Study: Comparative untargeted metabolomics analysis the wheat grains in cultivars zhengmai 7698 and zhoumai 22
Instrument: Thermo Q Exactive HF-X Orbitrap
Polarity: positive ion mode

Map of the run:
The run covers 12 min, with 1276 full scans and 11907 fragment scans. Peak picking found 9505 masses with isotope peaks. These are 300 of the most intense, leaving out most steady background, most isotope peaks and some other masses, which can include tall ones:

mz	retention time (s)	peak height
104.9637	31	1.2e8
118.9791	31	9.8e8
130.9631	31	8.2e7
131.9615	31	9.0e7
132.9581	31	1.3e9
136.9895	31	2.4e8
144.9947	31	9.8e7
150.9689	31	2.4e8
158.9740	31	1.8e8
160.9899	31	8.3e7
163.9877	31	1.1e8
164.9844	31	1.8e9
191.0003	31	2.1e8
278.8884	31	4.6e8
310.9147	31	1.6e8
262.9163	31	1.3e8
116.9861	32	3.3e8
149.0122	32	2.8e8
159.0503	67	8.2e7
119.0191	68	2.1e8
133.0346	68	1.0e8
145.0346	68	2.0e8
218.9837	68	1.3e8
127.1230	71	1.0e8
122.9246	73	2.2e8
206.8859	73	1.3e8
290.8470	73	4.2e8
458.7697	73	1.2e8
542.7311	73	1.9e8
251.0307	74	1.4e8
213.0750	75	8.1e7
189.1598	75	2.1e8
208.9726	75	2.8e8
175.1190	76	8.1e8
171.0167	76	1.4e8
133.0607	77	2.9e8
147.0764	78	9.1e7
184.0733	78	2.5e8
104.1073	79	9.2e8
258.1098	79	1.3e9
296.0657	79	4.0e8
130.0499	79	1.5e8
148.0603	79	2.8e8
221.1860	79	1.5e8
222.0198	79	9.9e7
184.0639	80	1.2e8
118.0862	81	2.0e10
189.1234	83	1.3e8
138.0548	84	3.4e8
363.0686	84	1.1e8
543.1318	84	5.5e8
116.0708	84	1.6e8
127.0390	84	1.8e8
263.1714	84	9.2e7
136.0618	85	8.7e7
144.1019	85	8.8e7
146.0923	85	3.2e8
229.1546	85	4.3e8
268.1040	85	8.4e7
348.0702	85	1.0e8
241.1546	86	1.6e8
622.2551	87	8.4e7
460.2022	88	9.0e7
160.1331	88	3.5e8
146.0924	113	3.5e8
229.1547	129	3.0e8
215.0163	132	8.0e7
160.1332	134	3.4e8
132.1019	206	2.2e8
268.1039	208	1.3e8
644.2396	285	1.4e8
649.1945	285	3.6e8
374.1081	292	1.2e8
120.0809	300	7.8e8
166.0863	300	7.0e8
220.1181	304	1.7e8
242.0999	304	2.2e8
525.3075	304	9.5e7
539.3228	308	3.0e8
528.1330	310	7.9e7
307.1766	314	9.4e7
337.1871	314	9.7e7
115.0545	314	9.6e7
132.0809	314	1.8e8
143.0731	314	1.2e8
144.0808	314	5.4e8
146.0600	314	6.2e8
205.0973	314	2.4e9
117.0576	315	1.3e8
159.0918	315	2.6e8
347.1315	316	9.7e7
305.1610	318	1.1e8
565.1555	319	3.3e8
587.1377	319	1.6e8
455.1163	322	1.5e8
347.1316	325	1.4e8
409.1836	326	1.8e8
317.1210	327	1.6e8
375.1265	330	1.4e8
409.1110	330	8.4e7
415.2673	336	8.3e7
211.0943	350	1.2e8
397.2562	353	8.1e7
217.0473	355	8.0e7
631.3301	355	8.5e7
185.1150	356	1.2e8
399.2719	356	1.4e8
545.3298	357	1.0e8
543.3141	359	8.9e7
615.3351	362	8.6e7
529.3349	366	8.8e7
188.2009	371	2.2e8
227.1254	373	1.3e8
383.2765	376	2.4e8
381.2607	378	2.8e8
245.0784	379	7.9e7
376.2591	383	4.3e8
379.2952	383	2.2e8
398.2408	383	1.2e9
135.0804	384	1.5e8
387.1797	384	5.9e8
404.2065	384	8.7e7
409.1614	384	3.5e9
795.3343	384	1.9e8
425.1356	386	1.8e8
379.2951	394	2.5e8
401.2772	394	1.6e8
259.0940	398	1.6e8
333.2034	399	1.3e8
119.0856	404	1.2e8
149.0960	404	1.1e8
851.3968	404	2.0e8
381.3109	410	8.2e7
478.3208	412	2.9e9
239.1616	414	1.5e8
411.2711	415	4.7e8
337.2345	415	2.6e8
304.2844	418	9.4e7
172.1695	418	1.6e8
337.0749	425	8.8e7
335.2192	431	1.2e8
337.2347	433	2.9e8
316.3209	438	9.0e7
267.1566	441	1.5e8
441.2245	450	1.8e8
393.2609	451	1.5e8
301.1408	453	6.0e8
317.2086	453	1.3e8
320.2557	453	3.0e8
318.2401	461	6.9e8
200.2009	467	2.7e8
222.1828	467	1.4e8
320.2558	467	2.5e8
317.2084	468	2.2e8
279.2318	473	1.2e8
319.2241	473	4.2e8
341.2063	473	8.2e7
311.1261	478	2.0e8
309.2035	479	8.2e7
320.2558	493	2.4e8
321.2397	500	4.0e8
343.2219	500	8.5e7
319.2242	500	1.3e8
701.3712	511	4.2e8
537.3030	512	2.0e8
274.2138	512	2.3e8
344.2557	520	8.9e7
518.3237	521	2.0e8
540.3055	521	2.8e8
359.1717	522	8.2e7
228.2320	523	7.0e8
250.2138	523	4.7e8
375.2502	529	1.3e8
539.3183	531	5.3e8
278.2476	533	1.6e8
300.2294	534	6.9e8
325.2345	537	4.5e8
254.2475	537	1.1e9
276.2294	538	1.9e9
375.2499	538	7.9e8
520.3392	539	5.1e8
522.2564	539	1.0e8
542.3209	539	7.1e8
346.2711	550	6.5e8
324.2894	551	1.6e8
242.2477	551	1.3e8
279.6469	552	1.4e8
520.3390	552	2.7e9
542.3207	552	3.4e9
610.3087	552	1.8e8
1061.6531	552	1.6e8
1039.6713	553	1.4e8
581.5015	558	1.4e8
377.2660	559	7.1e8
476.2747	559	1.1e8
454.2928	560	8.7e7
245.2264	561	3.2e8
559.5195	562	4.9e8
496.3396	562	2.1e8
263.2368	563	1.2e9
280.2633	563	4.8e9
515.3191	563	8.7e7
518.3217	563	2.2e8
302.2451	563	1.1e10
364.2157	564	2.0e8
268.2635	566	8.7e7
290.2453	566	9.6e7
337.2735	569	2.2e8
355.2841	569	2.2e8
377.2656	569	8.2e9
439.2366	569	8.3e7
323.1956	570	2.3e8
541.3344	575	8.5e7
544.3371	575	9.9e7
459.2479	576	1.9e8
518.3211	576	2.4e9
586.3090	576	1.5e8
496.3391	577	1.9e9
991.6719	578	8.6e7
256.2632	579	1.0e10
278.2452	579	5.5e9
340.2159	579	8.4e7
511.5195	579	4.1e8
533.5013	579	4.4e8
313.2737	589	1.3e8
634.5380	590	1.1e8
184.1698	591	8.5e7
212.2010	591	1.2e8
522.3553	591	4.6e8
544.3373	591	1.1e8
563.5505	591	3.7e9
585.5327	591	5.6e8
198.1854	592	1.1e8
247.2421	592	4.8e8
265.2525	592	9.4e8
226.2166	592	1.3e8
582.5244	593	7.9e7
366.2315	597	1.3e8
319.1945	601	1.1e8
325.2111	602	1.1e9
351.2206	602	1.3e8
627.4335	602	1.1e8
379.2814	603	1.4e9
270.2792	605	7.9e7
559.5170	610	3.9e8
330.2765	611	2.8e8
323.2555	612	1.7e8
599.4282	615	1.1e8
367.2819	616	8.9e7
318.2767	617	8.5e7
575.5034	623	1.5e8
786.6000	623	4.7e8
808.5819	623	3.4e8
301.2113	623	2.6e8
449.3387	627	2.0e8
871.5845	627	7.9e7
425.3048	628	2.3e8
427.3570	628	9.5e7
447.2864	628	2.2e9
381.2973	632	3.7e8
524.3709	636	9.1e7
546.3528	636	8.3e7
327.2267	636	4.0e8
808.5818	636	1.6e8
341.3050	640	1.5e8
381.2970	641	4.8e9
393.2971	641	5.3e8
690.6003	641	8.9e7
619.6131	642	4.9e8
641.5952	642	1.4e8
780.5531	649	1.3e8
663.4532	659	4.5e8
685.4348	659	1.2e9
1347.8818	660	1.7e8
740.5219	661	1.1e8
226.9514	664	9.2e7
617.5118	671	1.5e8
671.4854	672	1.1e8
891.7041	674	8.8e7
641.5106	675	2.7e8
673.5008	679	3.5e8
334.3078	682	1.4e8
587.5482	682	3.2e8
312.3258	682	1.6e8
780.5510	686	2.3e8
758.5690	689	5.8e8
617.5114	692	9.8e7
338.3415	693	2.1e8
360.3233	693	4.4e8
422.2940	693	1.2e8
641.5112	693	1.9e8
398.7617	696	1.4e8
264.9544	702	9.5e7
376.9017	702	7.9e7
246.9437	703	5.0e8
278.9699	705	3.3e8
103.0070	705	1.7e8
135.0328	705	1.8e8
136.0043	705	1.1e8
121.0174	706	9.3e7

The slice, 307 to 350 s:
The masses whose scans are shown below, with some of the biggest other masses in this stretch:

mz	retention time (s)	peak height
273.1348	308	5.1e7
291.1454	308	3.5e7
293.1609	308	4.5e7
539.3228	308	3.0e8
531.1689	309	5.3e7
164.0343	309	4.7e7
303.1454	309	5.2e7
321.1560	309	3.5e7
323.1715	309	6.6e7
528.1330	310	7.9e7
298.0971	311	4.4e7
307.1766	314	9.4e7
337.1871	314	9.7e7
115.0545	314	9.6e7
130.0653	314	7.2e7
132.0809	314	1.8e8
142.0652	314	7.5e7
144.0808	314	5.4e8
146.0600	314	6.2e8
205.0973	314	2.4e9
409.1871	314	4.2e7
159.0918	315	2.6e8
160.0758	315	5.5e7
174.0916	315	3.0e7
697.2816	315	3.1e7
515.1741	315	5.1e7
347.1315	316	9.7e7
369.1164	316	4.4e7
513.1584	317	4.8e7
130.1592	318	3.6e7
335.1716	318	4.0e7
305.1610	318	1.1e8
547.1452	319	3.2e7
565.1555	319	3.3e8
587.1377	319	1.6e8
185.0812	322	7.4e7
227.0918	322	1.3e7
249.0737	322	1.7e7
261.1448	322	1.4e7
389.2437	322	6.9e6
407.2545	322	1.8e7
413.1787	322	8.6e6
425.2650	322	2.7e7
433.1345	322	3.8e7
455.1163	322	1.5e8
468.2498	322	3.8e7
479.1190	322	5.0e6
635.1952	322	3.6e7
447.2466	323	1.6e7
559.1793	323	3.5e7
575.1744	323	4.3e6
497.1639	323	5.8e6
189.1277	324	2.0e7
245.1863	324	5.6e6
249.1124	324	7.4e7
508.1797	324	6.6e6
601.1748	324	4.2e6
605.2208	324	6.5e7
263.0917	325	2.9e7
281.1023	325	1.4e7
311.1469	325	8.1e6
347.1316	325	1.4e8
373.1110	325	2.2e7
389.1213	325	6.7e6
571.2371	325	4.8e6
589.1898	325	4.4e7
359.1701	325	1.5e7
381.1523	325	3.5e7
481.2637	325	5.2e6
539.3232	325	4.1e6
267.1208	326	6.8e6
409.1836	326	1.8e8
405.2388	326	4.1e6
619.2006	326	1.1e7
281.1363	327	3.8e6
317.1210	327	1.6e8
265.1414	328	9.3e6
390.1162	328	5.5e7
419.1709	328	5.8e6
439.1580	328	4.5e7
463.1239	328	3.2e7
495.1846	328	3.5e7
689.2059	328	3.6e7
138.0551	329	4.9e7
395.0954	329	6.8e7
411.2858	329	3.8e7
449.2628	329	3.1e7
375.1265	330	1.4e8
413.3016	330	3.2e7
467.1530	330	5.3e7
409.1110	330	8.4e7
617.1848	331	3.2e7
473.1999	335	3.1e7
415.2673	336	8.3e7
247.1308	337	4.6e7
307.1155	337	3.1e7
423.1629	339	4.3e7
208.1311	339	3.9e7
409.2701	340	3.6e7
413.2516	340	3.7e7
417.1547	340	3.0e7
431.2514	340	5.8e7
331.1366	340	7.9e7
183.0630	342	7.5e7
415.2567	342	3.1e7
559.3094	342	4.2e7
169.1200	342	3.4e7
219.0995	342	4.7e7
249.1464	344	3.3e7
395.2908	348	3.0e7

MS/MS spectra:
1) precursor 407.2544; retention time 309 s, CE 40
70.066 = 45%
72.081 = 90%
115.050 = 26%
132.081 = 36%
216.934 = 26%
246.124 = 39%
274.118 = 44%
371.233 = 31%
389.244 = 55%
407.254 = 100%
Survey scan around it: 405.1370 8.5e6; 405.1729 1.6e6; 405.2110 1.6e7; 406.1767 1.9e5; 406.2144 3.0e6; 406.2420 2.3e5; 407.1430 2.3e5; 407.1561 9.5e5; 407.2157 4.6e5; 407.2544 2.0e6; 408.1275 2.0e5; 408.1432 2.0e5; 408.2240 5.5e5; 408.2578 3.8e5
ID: Tentative composition C22H35N2O5+. This ion alone may not settle the call. Confidence 0.86.

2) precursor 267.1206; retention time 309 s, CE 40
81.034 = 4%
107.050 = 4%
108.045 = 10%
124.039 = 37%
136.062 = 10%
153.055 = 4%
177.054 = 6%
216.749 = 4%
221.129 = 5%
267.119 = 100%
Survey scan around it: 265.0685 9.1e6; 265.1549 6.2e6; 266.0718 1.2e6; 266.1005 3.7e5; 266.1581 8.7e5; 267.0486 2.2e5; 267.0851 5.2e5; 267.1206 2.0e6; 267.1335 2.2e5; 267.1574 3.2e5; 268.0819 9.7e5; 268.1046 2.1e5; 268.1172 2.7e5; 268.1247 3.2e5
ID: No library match. No formula scored well. Low-mass fragments fit 108.045 C6H6NO+, 81.034 C5H5O+.

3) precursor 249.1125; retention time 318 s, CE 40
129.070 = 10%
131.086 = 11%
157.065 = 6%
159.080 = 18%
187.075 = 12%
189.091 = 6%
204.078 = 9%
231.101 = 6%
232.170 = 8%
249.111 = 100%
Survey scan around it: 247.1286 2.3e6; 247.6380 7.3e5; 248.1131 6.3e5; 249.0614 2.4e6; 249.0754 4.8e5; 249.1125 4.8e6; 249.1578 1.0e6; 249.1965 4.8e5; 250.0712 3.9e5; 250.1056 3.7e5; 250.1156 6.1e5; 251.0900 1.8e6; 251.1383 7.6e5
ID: The ion is C14H17O4+. Confidence 1.00.

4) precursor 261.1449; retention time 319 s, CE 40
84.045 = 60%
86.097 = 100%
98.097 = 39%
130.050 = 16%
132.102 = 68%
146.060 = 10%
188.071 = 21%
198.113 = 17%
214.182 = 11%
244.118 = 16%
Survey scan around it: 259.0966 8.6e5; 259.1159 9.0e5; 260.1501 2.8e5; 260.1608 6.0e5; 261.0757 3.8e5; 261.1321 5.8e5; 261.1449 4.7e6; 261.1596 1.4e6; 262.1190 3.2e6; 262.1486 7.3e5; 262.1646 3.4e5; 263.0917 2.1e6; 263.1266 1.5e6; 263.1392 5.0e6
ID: Level 3: C11H20N2O5 | [M+H]+ | gamma-Glutamylleucine or isomer | CC(C)CC(NC(=O)CCC(N)C(=O)O)C(=O)O. (Organic acids and derivatives > Carboxylic acids and derivatives)

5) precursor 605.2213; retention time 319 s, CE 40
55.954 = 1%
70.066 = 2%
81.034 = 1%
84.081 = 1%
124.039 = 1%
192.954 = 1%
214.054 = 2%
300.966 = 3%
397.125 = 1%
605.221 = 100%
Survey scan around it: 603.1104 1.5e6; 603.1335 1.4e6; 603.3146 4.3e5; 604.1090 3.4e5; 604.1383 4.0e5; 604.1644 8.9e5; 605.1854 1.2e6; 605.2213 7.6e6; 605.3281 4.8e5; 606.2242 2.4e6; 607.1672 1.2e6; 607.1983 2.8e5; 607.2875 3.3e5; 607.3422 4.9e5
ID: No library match. No formula scored well. Low-mass fragments fit 84.081 C5H10N+, 81.034 C5H5O+, 70.066 C4H8N+.

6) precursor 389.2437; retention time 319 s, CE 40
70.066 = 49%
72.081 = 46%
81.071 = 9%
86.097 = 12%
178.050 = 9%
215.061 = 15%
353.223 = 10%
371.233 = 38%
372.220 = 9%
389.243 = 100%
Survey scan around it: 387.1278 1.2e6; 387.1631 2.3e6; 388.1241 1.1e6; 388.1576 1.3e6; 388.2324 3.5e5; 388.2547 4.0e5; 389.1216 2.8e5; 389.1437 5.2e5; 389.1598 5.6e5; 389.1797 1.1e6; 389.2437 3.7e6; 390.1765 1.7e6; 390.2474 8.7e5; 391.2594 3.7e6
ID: Tentative composition C22H33N2O4+. Confidence 0.63.

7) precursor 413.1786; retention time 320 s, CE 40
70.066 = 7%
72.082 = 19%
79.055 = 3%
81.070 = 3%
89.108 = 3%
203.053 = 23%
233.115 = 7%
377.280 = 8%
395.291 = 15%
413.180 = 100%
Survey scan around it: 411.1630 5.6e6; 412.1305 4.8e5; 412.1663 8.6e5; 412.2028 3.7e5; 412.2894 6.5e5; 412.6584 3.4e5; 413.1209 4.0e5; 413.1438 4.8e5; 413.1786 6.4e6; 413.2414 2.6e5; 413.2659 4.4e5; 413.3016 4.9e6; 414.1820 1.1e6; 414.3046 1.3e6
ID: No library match. No formula scored well. Low-mass fragments fit 89.108 C4H13N2+, 81.070 C6H9+, 79.055 C6H7+, 72.082 C4H10N+, 70.066 C4H8N+. The spectrum may be mixed.

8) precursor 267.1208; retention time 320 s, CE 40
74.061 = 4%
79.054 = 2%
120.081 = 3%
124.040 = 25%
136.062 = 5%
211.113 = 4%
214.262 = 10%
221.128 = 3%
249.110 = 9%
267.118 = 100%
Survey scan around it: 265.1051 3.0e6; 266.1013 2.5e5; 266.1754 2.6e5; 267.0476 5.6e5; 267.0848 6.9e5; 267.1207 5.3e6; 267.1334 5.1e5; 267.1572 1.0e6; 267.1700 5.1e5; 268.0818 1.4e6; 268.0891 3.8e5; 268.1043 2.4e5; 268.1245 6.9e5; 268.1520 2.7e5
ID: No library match. No formula scored well. Precursor loses H2O to 249.110. Low-mass fragments fit 120.081 C8H10N+, 79.054 C6H7+, 74.061 C3H8NO+.

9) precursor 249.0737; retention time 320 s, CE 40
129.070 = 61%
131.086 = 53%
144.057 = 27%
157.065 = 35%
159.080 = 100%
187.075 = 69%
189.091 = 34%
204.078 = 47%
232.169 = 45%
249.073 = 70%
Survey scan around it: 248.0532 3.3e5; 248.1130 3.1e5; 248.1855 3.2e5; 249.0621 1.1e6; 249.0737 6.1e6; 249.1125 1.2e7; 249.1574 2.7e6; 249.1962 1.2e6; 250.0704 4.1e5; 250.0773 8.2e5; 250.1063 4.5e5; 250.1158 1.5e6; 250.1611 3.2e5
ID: Tentatively COc1cc(C(=O)CCO)cc(OC)c1O (C11H14O5, [M+Na]+). Confidence 0.61. Class: Organooxygen compounds. This ion alone may not settle the call. The spectrum may be mixed.

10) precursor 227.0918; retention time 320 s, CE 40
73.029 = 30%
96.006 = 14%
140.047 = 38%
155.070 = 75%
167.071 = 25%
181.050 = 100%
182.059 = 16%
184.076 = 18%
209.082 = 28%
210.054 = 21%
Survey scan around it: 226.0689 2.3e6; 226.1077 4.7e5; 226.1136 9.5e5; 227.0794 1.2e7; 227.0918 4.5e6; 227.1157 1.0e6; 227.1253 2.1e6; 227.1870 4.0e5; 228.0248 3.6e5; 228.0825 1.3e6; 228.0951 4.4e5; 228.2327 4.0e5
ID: Elutes with scan 9, and together they fit one molecule, C11H14O5, as [M+Na]+ there and [M+H]+ here. Going by this scan only: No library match. Ranked ion formulas (unconfirmed): C11H15O5+, score 0.91. Top candidate: [M+H]+ of C11H14O5. Precursor loses C2H6O to 181.050. Low-mass fragments fit 73.029 C3H5O2+. The spectrum may be mixed.

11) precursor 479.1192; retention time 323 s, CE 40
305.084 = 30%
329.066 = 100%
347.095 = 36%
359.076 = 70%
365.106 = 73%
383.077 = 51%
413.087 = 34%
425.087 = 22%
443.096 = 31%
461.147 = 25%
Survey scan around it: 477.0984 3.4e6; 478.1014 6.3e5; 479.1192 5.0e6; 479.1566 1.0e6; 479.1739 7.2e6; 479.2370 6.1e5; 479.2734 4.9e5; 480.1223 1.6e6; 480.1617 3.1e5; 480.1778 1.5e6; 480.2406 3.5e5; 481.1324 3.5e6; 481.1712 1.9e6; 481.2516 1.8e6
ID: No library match. No formula scored well. The spectrum may be mixed.

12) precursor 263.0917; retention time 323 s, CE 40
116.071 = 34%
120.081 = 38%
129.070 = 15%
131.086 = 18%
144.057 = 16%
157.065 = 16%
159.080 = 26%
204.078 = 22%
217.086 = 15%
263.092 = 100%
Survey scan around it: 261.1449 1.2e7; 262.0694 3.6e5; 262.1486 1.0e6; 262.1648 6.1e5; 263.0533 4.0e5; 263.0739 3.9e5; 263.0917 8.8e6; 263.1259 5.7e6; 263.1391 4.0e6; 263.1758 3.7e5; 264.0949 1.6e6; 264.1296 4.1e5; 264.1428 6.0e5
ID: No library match. No formula scored well. Precursor loses CH2O2 to 217.086. Low-mass fragments fit 131.086 C10H11+, 129.070 C10H9+, 120.081 C8H10N+, 116.071 C5H10NO2+. The spectrum may be mixed.

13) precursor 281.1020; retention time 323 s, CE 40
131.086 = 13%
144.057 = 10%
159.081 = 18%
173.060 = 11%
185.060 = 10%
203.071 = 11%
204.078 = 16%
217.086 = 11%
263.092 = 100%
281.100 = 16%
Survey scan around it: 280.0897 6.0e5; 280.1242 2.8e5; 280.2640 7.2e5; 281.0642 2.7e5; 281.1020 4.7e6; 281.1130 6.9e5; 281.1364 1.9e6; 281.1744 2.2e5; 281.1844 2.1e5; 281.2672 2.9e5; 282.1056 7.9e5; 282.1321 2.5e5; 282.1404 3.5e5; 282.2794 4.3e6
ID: Ion C14H17O6+, likely [M+H]+ of C14H16O6; structure open. Confidence 0.96.

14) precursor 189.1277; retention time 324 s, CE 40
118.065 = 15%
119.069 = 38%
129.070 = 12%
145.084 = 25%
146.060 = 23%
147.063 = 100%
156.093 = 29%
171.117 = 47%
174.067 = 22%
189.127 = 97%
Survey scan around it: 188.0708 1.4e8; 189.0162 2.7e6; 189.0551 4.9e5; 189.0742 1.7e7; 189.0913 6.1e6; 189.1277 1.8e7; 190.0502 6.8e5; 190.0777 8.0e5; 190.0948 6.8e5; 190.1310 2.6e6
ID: The ion is C13H17O+. This scan alone may not settle the call. The spectrum may be mixed.

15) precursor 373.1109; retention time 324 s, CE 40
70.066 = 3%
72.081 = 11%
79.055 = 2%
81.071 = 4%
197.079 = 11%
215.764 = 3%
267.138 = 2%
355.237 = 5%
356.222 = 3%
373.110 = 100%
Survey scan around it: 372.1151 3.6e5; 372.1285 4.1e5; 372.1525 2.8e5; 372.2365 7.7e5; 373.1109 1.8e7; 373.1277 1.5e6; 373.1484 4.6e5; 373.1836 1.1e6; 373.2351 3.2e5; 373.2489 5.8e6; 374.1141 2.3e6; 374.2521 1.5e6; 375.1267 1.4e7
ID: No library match. No formula scored well. Precursor loses C6H8O6 to 197.079. Low-mass fragments fit 81.071 C6H9+, 79.055 C6H7+, 72.081 C4H10N+, 70.066 C4H8N+.

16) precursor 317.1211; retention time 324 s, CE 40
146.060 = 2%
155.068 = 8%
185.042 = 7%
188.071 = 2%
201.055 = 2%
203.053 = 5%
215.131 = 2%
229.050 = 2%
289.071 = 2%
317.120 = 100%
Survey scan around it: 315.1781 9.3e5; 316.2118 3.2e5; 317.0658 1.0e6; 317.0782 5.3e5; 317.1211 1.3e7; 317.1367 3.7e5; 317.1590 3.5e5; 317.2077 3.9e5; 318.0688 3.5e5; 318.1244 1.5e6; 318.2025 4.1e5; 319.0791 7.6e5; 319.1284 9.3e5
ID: Tentative composition C12H22NaO8+. Confidence 0.51.

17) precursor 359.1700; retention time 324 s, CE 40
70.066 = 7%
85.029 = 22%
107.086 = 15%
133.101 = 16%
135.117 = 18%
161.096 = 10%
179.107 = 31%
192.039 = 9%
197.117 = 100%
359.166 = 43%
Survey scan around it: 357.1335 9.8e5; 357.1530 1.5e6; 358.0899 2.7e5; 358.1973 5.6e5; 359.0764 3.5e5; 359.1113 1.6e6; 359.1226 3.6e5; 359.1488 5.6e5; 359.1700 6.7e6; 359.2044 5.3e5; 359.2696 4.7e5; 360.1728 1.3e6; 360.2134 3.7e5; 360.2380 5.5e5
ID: [M+H]+ of C17H26O8; a weak lead is CC1(C)CC(OC2OC(CO)C(O)C(O)C2O)CC2(C)OC(=O)C=C12 or something close to it. Confidence 0.59. Class: Organooxygen compounds.

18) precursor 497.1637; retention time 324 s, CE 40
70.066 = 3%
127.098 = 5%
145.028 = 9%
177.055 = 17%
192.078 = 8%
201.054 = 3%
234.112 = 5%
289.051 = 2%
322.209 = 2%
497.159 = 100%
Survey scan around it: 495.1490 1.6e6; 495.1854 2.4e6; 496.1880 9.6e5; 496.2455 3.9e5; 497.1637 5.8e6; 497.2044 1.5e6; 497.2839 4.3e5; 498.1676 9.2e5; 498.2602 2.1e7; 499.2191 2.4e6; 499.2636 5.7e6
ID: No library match. No formula scored well. Low-mass fragments fit 127.098 C5H11N4+, 70.066 C4H8N+.

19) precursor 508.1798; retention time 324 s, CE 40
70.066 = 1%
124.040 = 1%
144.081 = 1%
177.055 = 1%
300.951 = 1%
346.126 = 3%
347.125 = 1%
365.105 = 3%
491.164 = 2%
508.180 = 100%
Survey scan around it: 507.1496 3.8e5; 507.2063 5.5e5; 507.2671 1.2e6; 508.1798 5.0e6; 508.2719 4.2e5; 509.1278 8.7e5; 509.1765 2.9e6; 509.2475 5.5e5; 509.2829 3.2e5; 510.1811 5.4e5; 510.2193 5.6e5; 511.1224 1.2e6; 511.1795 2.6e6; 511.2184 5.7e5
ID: Ion C22H31NNaO11+, likely [M+Na]+ of C22H31NO11; structure open. This scan alone may not settle the call. Confidence 0.91.
Chance of each structure for C22H31NO11 [M+Na]+: OCC1OC(OCC2OC(OCCc3c[nH]c4ccccc34)C(O)C(O)C2O)C(O)C(O)C1O (in silico) 0.13 | not listed 0.87

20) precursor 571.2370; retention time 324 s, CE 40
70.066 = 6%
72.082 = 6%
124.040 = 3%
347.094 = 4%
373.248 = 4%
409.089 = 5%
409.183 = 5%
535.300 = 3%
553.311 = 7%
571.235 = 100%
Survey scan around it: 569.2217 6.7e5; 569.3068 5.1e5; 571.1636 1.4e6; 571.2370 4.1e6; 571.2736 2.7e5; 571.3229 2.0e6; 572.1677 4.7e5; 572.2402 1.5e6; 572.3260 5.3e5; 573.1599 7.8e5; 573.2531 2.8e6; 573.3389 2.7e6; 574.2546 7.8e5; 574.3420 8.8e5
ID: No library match. No formula scored well. Low-mass fragments fit 124.040 C6H6NO2+, 72.082 C4H10N+, 70.066 C4H8N+.

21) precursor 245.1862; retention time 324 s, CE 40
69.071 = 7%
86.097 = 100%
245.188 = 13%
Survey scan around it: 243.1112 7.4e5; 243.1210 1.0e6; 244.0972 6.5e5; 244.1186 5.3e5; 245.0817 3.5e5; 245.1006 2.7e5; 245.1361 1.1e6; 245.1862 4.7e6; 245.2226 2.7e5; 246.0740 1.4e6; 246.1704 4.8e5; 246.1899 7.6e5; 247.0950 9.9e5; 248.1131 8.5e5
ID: Ion C12H25N2O3+, likely [M+H]+ of C12H24N2O3; structure open. Confidence 0.98. Class: Carboxylic acids and derivatives.
Chance of each structure for C12H24N2O3 [M+H]+: Isoleucylisoleucine, CCC(C)C(N)C(=O)NC(C(=O)O)C(C)CC 0.06 | Leucylleucine, CC(C)CC(N)C(=O)NC(CC(C)C)C(=O)O 0.05 | H-Leu-Ile-OH, CCC(C)C(NC(=O)C(N)CC(C)C)C(=O)O 0.05 | H-Ile-Leu-OH, CCC(C)C(N)C(=O)NC(CC(C)C)C(=O)O 0.04 | not listed 0.80

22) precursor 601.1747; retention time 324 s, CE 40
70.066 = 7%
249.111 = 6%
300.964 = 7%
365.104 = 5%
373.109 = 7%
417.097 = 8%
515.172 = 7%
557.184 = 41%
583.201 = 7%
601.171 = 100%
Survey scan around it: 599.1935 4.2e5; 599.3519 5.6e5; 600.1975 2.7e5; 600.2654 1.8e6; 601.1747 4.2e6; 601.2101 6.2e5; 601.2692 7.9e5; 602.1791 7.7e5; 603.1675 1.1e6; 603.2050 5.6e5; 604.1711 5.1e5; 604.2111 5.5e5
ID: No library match. No formula scored well. Low-mass fragments fit 70.066 C4H8N+.

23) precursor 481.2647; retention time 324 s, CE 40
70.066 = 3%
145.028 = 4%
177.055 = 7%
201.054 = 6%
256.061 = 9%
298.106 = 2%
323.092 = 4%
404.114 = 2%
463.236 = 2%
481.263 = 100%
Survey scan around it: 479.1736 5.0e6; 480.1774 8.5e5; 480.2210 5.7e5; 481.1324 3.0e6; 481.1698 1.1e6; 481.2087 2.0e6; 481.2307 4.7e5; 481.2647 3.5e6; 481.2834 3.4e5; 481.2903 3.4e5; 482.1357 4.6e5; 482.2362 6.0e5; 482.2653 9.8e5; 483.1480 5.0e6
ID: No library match. No formula scored well. Low-mass fragments fit 70.066 C4H8N+. The spectrum may be mixed.

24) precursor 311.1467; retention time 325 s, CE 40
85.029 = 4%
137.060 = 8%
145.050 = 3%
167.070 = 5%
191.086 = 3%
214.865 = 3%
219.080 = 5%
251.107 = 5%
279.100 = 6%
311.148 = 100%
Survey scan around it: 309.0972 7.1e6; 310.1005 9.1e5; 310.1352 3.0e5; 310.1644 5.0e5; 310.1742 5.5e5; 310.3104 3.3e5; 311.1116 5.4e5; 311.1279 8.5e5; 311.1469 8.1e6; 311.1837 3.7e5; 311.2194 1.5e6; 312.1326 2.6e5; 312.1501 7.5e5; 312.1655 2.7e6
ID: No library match. No formula scored well. Low-mass fragments fit 85.029 C4H5O2+.

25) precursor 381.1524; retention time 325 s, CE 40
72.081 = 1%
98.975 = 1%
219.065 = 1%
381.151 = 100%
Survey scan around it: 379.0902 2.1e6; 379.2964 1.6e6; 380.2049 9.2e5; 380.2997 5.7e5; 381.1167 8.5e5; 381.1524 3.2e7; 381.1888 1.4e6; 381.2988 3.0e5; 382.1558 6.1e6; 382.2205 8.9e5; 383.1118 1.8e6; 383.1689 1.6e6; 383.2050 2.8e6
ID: Appears at about the same time as scan 17, and the two masses fit one molecule, C17H26O8, as [M+H]+ there and [M+Na]+ here. So this ion is probably C17H26NaO8+.

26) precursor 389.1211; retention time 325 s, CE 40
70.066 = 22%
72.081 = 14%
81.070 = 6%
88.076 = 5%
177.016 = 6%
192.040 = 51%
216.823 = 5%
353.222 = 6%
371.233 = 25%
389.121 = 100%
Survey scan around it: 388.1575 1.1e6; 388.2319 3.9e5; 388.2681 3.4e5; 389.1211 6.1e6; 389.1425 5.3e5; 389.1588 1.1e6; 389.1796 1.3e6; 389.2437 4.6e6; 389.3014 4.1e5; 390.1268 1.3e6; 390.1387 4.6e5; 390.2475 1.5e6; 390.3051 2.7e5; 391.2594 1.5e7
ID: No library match. No formula scored well. Low-mass fragments fit 88.076 C4H10NO+, 81.070 C6H9+, 72.081 C4H10N+, 70.066 C4H8N+. The spectrum may be mixed.

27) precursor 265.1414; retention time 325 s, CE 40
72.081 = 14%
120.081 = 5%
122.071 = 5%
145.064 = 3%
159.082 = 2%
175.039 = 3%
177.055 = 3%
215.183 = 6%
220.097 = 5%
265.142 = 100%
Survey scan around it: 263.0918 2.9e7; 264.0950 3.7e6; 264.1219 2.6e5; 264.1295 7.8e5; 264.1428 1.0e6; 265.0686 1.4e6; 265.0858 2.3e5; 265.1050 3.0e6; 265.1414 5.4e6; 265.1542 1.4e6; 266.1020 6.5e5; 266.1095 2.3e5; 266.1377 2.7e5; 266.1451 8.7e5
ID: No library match. No formula scored well. Low-mass fragments fit 122.071 C6H8N3+, 120.081 C8H10N+, 72.081 C4H10N+. The spectrum may be mixed.

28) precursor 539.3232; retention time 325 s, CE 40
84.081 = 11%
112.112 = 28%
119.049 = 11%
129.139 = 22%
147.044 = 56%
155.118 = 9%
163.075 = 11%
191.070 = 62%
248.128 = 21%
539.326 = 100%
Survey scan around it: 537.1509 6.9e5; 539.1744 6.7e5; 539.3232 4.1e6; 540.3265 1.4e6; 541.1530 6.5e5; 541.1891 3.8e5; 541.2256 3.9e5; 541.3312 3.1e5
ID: Ion C30H43N4O5+, likely [M+H]+ of C30H42N4O5; structure open. Confidence 0.94.
Chance of each structure for C30H42N4O5 [M+H]+: COc1ccc(C=CC(=O)N2CCCCNCCCNC(c3ccc(O)cc3)CC(=O)NCCC2)cc1OC (in silico) 0.13 | not listed 0.87

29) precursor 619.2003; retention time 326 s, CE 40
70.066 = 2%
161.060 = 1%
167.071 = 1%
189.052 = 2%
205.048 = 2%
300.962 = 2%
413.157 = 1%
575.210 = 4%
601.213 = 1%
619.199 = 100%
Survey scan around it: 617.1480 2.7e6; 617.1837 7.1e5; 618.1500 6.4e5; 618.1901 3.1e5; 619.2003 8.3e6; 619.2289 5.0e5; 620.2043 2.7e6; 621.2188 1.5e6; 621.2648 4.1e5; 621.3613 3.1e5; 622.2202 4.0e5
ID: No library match. No formula scored well. Precursor loses CO2 to 575.210. Low-mass fragments fit 70.066 C4H8N+.

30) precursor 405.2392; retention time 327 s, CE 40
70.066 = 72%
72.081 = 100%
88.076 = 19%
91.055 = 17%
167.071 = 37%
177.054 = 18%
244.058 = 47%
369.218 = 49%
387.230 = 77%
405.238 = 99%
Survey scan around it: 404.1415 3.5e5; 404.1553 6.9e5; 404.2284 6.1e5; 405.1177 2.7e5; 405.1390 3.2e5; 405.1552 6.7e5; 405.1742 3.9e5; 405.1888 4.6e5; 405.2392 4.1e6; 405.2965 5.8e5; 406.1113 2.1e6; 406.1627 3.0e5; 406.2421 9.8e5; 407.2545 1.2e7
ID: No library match. Ranked ion formulas (unconfirmed): C22H33N2O5+, score 0.49. Precursor loses H2O to 387.230, 2 H2O to 369.218. Low-mass fragments fit 91.055 C7H7+, 88.076 C4H10NO+, 72.081 C4H10N+, 70.066 C4H8N+.

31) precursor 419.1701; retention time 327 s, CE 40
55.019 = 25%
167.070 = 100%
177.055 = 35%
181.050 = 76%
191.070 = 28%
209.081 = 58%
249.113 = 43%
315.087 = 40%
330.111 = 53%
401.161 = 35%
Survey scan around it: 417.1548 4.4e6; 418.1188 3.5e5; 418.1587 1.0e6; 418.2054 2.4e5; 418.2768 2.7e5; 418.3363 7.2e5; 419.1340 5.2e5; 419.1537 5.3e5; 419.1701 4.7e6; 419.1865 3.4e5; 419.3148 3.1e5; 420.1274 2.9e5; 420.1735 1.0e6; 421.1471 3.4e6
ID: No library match. No formula scored well. Precursor loses H2O to 401.161.

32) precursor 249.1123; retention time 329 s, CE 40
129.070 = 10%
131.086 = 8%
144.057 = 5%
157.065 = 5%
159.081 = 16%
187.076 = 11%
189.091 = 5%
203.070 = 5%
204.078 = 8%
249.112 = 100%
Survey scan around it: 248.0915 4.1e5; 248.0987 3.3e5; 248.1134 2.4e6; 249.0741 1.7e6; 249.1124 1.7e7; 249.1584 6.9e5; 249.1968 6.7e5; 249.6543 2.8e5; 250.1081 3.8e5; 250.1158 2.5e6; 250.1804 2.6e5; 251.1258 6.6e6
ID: The ion is C14H17O4+. Confidence 1.00.

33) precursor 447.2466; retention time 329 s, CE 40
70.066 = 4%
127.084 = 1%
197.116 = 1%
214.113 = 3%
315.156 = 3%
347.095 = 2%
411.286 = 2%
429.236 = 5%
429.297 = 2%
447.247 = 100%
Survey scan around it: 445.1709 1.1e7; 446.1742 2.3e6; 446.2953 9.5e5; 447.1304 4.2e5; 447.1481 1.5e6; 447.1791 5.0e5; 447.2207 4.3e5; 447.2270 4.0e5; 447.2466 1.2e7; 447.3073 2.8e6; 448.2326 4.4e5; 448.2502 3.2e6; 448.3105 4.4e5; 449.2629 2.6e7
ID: Ion C22H36N2NaO6+, likely [M+Na]+ of C22H36N2O6; structure open. Confidence 0.76.

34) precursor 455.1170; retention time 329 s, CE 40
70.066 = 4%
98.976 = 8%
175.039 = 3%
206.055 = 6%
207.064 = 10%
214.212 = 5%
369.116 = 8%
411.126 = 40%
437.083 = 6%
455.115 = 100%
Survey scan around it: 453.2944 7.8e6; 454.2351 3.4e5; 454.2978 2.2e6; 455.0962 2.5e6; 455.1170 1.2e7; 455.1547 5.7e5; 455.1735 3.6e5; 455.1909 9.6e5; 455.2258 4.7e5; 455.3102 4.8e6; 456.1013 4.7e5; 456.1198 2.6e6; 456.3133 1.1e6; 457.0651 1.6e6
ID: Ion C18H24NaO12+, likely [M+Na]+ of C18H24O12; structure open. Confidence 0.98.

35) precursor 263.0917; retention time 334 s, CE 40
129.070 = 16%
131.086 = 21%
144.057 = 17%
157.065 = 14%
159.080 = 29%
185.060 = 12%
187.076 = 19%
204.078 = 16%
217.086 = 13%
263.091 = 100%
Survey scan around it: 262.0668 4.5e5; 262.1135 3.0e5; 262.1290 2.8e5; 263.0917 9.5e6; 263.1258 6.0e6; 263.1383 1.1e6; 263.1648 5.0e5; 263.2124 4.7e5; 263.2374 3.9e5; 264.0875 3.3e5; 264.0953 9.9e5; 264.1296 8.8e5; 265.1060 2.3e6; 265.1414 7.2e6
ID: Appears at about the same time as scan 13, and the two masses fit one molecule, C14H16O6, as [M+H]+ there and [M+H-H2O]+ here. That would make the ion C14H15O5+.

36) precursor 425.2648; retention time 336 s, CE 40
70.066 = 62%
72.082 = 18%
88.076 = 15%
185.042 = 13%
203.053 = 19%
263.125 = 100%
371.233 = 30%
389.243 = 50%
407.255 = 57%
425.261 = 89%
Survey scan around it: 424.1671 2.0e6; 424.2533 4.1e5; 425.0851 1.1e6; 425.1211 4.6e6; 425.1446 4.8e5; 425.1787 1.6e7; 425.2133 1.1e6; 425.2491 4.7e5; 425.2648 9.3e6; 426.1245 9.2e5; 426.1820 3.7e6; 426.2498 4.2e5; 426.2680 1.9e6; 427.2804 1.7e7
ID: Appears at about the same time as scan 33, and together they fit one molecule, C22H36N2O6, as [M+Na]+ there and [M+H]+ here. The ion is then C22H37N2O6+.

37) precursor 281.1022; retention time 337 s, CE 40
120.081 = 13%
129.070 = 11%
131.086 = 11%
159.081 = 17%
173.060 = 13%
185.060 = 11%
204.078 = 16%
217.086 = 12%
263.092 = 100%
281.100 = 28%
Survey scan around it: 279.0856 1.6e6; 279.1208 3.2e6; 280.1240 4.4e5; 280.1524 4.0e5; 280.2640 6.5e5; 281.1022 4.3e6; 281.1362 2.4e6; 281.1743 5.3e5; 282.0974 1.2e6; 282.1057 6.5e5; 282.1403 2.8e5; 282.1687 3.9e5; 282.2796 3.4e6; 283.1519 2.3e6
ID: Level 4: C14H16O6 | [M+H]+.

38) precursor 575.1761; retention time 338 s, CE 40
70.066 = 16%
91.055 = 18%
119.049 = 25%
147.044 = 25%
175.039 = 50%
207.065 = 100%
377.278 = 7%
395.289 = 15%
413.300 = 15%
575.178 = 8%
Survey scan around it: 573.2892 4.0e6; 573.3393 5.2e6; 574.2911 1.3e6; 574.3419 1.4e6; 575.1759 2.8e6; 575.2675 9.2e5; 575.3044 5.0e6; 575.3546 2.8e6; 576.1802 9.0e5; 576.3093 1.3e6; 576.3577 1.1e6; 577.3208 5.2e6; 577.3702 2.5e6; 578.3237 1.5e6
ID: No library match. No formula scored well. Low-mass fragments fit 91.055 C7H7+, 70.066 C4H8N+. The spectrum may be mixed.

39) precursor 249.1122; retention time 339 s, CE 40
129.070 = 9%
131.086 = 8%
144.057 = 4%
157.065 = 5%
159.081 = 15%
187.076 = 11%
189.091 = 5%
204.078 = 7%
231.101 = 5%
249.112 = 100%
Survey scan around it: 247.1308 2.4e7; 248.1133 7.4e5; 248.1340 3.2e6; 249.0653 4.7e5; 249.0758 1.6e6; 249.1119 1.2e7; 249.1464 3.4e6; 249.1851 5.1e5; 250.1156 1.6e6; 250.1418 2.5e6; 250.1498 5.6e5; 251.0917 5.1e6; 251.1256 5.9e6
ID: The ion is C14H17O4+. Confidence 1.00.

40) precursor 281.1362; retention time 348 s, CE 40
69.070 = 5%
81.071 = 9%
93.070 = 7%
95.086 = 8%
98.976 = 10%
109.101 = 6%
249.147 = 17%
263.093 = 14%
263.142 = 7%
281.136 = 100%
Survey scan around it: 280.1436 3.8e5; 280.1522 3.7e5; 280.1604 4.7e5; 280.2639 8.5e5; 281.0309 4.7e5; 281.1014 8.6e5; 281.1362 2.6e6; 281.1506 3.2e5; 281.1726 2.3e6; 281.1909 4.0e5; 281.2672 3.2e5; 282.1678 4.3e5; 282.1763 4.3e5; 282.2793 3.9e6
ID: Tentative composition C13H22NaO5+. This spectrum alone may not be enough to confirm it. Confidence 0.71. The spectrum may be mixed.

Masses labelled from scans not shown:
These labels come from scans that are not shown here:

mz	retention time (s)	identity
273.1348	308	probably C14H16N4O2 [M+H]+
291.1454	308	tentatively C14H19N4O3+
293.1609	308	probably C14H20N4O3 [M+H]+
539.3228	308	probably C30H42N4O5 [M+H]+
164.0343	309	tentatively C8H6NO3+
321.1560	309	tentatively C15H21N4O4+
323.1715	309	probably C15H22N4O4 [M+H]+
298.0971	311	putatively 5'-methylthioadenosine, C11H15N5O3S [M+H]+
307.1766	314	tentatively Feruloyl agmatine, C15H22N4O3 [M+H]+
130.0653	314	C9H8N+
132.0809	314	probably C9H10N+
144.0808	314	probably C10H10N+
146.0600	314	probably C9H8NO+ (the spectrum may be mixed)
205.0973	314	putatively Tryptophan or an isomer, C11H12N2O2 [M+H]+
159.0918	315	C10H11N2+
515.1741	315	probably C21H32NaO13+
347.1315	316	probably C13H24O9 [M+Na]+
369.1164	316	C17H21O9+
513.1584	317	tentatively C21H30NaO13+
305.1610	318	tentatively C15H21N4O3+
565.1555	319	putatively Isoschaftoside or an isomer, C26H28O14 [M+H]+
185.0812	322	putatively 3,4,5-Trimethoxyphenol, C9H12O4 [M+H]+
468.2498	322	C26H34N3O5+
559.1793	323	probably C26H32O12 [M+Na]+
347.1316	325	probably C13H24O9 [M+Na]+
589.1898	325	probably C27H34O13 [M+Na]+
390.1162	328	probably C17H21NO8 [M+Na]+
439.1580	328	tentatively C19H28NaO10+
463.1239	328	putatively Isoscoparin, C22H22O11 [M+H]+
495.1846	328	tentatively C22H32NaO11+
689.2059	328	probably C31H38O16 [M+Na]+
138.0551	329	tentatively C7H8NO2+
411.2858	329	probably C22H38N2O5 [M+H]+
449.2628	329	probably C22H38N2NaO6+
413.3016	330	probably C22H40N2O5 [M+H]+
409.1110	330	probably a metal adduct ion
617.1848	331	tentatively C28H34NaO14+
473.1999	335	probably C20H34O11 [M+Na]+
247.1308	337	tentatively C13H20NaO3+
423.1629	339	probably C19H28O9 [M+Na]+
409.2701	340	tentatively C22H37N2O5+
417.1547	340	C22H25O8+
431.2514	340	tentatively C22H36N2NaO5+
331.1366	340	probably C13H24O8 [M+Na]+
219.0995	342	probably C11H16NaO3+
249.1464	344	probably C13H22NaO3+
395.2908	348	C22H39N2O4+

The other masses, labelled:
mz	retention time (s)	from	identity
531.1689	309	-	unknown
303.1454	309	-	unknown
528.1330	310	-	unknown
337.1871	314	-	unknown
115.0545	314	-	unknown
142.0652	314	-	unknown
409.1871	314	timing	probably [2M+H]+ of the molecule that gives 205.0973 (putatively Tryptophan or an isomer)
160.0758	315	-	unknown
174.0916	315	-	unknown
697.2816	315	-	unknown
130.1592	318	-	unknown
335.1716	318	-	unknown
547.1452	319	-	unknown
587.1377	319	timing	probably [M+Na]+ of the molecule that gives 565.1555 (putatively Isoschaftoside or an isomer)
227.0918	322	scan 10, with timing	probably [M+H]+ of the molecule that gives 249.0737 (tentatively COc1cc(C(=O)CCO)cc(OC)c1O)
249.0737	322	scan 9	tentatively COc1cc(C(=O)CCO)cc(OC)c1O, C11H14O5 [M+Na]+ (the spectrum may be mixed)
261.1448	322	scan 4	tentatively gamma-Glutamylleucine or an isomer, C11H20N2O5 [M+H]+
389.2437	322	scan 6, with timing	probably [M+H-2H2O]+ of the molecule that gives 425.2650 (C22H36N2O6)
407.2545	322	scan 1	tentatively C22H35N2O5+
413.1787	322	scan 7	unknown
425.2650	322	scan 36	probably C22H36N2O6 [M+H]+ (the spectrum may be mixed)
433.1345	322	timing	probably [M+H]+ of the molecule that gives 455.1163 (C18H24O12)
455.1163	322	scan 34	probably C18H24O12 [M+Na]+
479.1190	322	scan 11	unknown
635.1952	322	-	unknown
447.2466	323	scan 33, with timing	probably [M+Na]+ of the molecule that gives 425.2650 (C22H36N2O6)
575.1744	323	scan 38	unknown
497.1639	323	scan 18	unknown
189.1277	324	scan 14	probably C13H17O+ (the spectrum may be mixed)
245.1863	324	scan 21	probably C12H24N2O3 [M+H]+
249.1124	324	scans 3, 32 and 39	C14H17O4+
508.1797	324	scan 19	probably C22H31NO11 [M+Na]+
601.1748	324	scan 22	unknown
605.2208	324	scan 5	unknown
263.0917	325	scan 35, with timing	probably [M+H-H2O]+ of the molecule that gives 281.1023 (C14H16O6)
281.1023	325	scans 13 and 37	probably C14H16O6 [M+H]+
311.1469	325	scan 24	unknown
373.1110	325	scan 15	unknown
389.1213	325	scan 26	unknown
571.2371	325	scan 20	unknown
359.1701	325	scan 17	tentatively CC1(C)CC(OC2OC(CO)C(O)C(O)C2O)CC2(C)OC(=O)C=C12 or an isomer, C17H26O8 [M+H]+
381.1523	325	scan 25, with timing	probably [M+Na]+ of the molecule that gives 359.1701 (C17H26O8)
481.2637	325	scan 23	unknown
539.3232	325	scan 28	probably C30H42N4O5 [M+H]+
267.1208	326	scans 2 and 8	unknown
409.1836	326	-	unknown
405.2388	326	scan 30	unknown
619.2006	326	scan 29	unknown
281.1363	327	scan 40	tentatively C13H22NaO5+ (the spectrum may be mixed)
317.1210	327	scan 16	tentatively C12H22NaO8+
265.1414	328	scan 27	unknown
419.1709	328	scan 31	unknown
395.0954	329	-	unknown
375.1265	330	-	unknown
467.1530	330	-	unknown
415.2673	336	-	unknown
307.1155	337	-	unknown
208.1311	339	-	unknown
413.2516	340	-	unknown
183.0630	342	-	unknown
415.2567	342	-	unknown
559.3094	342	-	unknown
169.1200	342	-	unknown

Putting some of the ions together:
- At 314 s, 2 masses probably come from one molecule, putatively Tryptophan or an isomer (C11H12N2O2): 205.0973 [M+H]+ and 409.1871 [2M+H]+.
- At 319 s, 2 masses probably come from one molecule, putatively Isoschaftoside or an isomer (C26H28O14): 565.1555 [M+H]+ and 587.1377 [M+Na]+.
- At 322 s, 2 masses probably come from one molecule, tentatively COc1cc(C(=O)CCO)cc(OC)c1O (C11H14O5): 249.0737 [M+Na]+ and 227.0918 [M+H]+.
- At 322 s, 2 masses probably come from one molecule, C18H24O12: 455.1163 [M+Na]+ and 433.1345 [M+H]+.
- At 322 s, 3 masses probably come from one molecule, C22H36N2O6: 425.2650 [M+H]+, 447.2466 [M+Na]+ and 389.2437 [M+H-2H2O]+.
- At 325 s, 2 masses probably come from one molecule, C14H16O6: 281.1023 [M+H]+ and 263.0917 [M+H-H2O]+.
- At 325 s, 2 masses probably come from one molecule, tentatively CC1(C)CC(OC2OC(CO)C(O)C(O)C2O)CC2(C)OC(=O)C=C12 or an isomer (C17H26O8): 359.1701 [M+H]+ and 381.1523 [M+Na]+.